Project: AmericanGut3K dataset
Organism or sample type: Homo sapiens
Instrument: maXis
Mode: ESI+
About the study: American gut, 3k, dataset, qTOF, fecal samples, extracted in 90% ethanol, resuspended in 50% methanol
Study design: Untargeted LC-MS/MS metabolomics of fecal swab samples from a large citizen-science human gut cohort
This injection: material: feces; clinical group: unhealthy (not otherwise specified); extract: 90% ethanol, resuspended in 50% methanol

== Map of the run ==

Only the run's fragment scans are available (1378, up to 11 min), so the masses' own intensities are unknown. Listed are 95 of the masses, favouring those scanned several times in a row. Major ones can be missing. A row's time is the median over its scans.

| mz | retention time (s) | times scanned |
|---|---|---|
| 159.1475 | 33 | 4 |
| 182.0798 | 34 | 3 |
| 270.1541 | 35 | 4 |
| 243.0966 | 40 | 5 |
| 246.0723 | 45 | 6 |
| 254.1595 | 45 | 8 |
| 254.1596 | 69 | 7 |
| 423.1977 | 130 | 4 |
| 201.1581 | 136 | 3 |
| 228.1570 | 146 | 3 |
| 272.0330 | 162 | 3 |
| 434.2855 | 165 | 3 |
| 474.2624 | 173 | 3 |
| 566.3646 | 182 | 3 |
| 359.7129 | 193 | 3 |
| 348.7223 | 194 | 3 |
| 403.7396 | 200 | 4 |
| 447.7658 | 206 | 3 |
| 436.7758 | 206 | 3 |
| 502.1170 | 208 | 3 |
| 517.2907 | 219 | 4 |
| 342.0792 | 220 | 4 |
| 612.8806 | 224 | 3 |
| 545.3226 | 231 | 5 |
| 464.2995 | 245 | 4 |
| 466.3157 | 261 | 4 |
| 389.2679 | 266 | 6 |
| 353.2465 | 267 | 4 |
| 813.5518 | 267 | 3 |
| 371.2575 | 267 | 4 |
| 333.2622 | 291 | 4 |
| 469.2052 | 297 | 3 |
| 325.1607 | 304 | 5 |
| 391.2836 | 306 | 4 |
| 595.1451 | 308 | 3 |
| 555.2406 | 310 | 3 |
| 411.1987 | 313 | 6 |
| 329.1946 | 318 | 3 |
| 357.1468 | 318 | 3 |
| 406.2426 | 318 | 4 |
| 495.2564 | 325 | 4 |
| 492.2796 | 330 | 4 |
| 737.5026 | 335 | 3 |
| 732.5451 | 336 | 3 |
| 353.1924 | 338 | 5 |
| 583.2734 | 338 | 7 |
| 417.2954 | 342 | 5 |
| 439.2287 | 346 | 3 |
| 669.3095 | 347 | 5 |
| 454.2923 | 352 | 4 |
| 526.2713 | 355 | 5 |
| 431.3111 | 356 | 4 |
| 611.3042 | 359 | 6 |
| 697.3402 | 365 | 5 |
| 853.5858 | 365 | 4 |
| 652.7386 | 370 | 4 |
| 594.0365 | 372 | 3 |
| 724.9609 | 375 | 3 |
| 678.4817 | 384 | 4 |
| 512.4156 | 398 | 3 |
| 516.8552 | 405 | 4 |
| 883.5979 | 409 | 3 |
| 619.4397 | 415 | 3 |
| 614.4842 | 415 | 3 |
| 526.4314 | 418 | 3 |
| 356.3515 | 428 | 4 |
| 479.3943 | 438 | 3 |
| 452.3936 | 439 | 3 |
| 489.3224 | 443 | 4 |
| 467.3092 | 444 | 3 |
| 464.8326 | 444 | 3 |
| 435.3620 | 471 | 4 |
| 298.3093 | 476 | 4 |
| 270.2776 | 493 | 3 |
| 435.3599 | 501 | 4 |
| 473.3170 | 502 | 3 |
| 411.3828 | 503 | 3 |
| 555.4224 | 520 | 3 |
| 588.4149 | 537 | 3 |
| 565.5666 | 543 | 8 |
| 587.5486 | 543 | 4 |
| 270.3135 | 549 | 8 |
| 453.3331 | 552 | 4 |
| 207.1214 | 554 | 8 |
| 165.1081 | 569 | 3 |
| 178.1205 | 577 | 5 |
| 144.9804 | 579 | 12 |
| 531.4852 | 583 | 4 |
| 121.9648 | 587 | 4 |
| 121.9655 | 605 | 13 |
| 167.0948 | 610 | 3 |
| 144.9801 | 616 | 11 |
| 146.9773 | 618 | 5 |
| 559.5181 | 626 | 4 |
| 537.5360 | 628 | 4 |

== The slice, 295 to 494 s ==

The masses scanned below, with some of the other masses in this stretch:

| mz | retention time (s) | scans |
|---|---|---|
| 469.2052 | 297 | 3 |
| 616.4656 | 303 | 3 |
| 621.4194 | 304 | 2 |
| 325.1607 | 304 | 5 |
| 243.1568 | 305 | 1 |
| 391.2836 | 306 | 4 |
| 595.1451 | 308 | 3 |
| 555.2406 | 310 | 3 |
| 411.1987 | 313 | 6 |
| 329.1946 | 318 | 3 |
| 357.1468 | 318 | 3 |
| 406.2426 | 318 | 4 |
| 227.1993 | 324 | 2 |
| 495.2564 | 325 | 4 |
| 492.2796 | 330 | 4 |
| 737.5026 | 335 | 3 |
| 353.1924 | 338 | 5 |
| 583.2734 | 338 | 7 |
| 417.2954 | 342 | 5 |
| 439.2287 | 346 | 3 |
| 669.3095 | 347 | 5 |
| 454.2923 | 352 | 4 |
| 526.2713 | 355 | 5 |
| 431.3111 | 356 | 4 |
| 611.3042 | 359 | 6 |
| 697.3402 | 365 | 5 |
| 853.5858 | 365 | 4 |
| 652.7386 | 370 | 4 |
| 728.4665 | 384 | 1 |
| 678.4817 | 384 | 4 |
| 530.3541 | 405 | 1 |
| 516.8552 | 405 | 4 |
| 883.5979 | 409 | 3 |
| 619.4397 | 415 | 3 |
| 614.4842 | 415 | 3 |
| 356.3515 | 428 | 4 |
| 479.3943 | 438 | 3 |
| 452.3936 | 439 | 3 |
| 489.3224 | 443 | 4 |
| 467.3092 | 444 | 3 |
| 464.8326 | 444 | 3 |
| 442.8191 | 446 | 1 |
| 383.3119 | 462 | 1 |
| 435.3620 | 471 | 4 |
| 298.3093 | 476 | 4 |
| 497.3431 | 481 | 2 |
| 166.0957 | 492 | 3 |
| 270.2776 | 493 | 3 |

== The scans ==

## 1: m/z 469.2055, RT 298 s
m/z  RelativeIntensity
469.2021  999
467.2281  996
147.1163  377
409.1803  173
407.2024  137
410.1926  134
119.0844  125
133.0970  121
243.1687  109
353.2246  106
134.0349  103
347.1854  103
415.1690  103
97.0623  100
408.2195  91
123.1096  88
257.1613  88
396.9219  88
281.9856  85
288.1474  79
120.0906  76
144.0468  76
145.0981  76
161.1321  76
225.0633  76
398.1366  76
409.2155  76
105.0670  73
Ion formula probably C21H34NaO10+. This scan alone may not settle the call.

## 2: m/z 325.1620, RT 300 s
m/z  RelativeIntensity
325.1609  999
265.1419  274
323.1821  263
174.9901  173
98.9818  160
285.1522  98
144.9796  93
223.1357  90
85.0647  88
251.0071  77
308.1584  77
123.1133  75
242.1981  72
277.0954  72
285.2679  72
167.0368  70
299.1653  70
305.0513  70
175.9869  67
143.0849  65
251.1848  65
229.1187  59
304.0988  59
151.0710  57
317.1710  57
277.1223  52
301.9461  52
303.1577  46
Ion formula probably C15H26NaO6+.

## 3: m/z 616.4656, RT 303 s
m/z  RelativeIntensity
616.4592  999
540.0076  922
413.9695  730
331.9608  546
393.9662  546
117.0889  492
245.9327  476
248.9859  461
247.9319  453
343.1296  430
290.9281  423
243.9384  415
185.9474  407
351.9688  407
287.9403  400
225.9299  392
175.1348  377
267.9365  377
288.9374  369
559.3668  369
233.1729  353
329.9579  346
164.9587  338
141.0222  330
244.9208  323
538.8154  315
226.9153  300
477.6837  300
Ion formula probably C30H66NO11+. This scan alone may not settle the call. Some main peaks are unassigned, so the spectrum may be mixed.

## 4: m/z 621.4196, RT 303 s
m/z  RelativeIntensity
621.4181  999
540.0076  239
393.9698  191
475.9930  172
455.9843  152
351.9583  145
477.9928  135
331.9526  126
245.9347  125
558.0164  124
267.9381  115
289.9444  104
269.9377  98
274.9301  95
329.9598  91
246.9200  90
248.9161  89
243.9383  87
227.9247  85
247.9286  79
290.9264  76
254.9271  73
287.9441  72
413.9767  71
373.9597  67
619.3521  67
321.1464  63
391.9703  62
Ion formula probably C30H62NaO11+. Another ion of the same compound would help confirm this. Some main peaks are unassigned, so the spectrum may be mixed.

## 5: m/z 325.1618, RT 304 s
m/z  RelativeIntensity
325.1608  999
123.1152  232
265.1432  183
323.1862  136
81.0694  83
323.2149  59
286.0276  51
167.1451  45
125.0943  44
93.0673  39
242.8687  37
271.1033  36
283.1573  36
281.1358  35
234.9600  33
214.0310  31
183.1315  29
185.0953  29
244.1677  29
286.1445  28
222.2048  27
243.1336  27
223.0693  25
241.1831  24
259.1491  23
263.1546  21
Ion formula probably C15H26NaO6+.

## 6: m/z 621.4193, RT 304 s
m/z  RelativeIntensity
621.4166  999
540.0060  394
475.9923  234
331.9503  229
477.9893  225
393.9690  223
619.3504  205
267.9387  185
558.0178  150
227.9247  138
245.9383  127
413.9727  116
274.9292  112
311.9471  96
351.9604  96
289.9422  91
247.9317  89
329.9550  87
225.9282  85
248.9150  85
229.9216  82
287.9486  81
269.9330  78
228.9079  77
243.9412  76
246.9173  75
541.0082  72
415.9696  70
Ion formula probably C30H62NaO11+. Another ion of the same compound would help confirm this. Some main peaks are unassigned, so the spectrum may be mixed.

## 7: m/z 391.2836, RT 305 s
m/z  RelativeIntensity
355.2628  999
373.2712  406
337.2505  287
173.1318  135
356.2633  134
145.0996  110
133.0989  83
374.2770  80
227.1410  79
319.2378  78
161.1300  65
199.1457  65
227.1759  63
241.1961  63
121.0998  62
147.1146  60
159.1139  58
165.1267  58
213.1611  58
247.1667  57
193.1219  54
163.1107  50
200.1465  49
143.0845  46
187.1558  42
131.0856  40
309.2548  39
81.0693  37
[M+H]+ of C24H38O4; probably 12-Ketolithocholic acid, CC(CCC(=O)O)C1CCC2C3CCC4CC(O)CCC4(C)C3CC(=O)C12C or a near isomer. This scan alone may not settle the call. Estimated probability 0.75.
Candidates for C24H38O4 [M+H]+, with the chance of each:
  12-Ketolithocholic acid, CC(CCC(=O)O)C1CCC2C3CCC4CC(O)CCC4(C)C3CC(=O)C12C (0.37)
  3beta-Hydroxy-11-oxo-5beta-cholan-24-oic Acid, CC(CCC(=O)O)C1CCC2C3CCC4CC(O)CCC4(C)C3C(=O)CC12C (0.09)
  7beta-Hydroxy-12-oxo-5beta-cholan-24-oic Acid, CC(CCC(=O)O)C1CCC2C3C(O)CC4CCCCC4(C)C3CC(=O)C12C (0.06)
  3a,7k-chenodeoxy-cholic-acid, CC(CCC(=O)O)C1CCC2C3C(=O)CC4CC(O)CCC4(C)C3CCC12C (0.06)
  other (0.42)
Fragment ions:
  143.0845 = C11H11+
  163.1107 = C11H15O+
  165.1267 = C11H17O+
  173.1318 = C13H17+
  193.1219 = C12H17O2+ (C12H22O2 lost)
  241.1961 = C18H25+ (C6H14O4 lost)
  337.2505 = C24H33O+ (3 H2O lost)
  355.2628 = C24H35O2+ (2 H2O lost)
  373.2712 = C24H37O3+ (H2O lost)

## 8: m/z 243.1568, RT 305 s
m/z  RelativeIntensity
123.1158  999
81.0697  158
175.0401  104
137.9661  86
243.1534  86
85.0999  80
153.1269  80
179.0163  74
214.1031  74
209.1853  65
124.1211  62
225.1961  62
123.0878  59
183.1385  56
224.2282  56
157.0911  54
Low-mass fragments fit 123.1158 C9H15+. Formula: undetermined. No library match.

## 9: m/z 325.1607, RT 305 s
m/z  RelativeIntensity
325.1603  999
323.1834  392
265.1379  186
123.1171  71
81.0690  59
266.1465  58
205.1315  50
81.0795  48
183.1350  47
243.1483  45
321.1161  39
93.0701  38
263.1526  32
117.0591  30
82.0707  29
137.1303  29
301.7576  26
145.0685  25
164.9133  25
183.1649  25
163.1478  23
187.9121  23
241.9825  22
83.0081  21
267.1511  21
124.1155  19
Ion formula probably C15H26NaO6+. This scan alone may not settle the call.

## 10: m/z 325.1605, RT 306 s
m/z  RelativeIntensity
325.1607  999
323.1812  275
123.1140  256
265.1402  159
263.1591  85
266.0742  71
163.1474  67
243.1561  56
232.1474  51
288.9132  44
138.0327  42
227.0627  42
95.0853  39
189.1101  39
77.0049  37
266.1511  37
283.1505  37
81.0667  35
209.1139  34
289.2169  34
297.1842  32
C15H26NaO6+; most likely C15H26O6 as [M+Na]+. No structure assigned.

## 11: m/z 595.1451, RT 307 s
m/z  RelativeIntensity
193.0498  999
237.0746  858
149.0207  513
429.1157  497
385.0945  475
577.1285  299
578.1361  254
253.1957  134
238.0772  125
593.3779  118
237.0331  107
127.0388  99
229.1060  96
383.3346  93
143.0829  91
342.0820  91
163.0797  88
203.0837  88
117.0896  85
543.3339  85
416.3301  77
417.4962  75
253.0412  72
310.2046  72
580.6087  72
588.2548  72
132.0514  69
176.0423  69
[M+H]+ of C30H26O13; best candidate, uncertain: O=C(O)c1ccc(C(=O)OCCOC(=O)c2ccc(C(=O)OCCOC(=O)c3ccc(C(=O)OCCO)cc3)cc2)cc1. Estimated probability 0.67.
Candidates for C30H26O13 [M+H]+, with the chance of each:
  O=C(O)c1ccc(C(=O)OCCOC(=O)c2ccc(C(=O)OCCOC(=O)c3ccc(C(=O)OCCO)cc3)cc2)cc1 (0.67)
  other (0.33)
Fragment ions:
  127.0388 = C6H7O3+
  193.0498 = C10H9O4+
  229.1060 = C11H17O5+
  237.0746 = C12H13O5+
  429.1157 = C22H21O9+ (C8H6O4 lost)

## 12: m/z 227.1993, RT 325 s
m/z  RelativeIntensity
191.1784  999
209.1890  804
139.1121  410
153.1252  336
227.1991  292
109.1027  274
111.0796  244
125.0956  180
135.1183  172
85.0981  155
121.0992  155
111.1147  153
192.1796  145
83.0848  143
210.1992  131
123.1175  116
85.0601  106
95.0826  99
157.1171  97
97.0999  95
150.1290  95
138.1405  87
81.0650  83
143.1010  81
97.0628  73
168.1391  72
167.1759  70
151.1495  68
C14H27O2+; most likely C14H26O2 as [M+H]+. No structure assigned. This scan alone may not settle the call. Estimated probability 0.83.
Candidates for C14H26O2 [M+H]+, with the chance of each:
  delta-Tetradecalactone, CCCCCCCCCC1CCCC(=O)O1 (0.17)
  other (0.83)
Fragment ions:
  83.0848 = C6H11+ (C8H16O2 lost)
  97.0999 = C7H13+ (C7H14O2 lost)
  111.0796 = C7H11O+ (C7H16O lost)
  123.1175 = C9H15+ (C5H12O2 lost)
  125.0956 = C8H13O+ (C6H14O lost)
  139.1121 = C9H15O+ (C5H12O lost)
  191.1784 = C14H23+ (2 H2O lost)
  209.1890 = C14H25O+ (H2O lost)
  227.1991 = C14H27O2+ (precursor)

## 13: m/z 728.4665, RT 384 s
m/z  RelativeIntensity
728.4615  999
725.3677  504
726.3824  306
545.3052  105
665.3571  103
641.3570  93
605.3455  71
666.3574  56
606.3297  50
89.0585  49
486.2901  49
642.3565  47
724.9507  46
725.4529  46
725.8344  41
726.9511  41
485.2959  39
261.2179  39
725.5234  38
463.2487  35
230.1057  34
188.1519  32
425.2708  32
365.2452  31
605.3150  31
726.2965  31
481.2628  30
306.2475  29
Low-mass fragments fit 89.0585 C4H9O2+. Formula: undetermined. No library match.

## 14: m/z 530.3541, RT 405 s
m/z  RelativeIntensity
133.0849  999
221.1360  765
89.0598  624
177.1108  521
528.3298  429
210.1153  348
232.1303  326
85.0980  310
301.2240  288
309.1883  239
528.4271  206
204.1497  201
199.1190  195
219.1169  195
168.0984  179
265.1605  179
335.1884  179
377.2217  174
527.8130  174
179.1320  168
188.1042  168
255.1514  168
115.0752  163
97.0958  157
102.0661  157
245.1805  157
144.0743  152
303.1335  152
Low-mass fragments fit 89.0598 C4H9O2+. Formula: undetermined. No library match.

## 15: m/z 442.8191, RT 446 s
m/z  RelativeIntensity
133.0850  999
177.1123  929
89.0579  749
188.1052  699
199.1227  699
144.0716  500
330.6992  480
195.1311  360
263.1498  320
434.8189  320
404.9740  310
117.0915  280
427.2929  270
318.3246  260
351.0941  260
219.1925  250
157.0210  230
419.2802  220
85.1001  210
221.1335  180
Low-mass fragments fit 117.0915 C6H13O2+, 85.1001 C6H13+. Formula: undetermined. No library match.

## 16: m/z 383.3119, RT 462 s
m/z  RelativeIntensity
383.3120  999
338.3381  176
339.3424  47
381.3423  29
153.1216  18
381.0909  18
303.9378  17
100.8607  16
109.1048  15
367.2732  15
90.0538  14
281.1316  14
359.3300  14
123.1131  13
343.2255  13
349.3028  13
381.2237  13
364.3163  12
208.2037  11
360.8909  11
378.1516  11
Ion formula probably C21H44NaO4+. Another ion of the same compound would help confirm this.

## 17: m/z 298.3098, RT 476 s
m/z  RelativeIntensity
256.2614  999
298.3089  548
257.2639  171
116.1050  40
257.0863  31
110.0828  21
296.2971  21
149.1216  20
[M+H]+ of C19H39NO; a weak lead is N-ethylheptadecanamide, CCCCCCCCCCCCCCCCC(=O)NCC or something close to it. Estimated probability 0.50. Class: Fatty Acyls. This scan alone may not settle the call.
Fragment ions:
  256.2614 = C16H34NO+ (C3H6 lost)
  298.3089 = C19H40NO+ (precursor)

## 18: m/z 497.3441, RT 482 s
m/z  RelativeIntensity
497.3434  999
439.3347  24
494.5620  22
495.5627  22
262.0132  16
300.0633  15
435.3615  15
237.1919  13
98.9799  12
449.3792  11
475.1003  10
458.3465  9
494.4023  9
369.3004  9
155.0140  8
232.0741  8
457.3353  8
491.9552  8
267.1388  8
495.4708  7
Ion formula probably C28H49O7+. This scan alone may not settle the call.

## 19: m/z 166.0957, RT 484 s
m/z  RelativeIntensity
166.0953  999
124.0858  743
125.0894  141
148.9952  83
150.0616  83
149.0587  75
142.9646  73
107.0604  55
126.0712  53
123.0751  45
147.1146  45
Ion formula probably C6H13N3NaO+. This scan alone may not settle the call.

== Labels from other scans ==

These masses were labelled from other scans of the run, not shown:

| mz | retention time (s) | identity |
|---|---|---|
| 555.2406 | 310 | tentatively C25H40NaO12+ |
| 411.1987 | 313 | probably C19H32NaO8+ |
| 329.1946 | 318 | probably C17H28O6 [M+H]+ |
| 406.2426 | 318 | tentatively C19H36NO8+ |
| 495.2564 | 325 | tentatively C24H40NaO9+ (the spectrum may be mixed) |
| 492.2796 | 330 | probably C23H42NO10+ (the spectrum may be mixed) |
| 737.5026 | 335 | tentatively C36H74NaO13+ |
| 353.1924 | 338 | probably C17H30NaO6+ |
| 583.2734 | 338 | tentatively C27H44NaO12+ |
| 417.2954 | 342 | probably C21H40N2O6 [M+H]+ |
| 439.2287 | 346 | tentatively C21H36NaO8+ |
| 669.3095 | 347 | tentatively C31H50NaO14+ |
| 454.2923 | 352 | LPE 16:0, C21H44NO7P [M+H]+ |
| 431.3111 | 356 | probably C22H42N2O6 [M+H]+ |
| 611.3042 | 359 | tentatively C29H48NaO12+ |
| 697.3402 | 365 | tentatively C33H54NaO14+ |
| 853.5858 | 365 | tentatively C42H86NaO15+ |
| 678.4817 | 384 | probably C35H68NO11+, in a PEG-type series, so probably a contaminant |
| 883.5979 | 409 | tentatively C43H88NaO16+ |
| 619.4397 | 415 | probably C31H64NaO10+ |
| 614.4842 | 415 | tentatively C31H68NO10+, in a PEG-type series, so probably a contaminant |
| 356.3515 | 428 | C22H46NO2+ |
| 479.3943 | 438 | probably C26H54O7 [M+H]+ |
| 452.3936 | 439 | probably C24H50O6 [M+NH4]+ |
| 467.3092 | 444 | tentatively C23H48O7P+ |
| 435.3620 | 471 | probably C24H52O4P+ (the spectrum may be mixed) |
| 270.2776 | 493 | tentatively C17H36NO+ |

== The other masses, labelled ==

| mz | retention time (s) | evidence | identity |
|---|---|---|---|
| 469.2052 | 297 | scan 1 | tentatively C21H34NaO10+ |
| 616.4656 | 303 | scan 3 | tentatively C30H66NO11+ (the spectrum may be mixed) |
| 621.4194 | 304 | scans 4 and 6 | tentatively C30H62NaO11+ (the spectrum may be mixed) |
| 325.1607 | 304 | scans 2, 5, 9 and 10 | probably C15H26O6 [M+Na]+ |
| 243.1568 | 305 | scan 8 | unassigned |
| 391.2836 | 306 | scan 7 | likely 12-Ketolithocholic acid or an isomer, C24H38O4 [M+H]+ |
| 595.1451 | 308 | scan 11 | tentatively O=C(O)c1ccc(C(=O)OCCOC(=O)c2ccc(C(=O)OCCOC(=O)c3ccc(C(=O)OCCO)cc3)cc2)cc1, C30H26O13 [M+H]+, usually a lab contaminant |
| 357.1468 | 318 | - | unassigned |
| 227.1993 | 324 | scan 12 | probably C14H26O2 [M+H]+ |
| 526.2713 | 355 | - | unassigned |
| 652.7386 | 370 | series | likely a PEG-type polymer or detergent, one of a series with steps of C2H4O |
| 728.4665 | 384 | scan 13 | unassigned |
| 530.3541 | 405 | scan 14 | unassigned |
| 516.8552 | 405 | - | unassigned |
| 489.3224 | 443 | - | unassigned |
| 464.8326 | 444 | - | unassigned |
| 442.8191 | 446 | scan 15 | unassigned |
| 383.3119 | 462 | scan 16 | tentatively C21H44NaO4+ |
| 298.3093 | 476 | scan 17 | tentatively N-ethylheptadecanamide or an isomer, C19H39NO [M+H]+, usually a lab contaminant |
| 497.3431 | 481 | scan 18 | tentatively C28H49O7+ |
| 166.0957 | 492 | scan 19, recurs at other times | tentatively C6H13N3NaO+ (perhaps background, or a peak's tail) |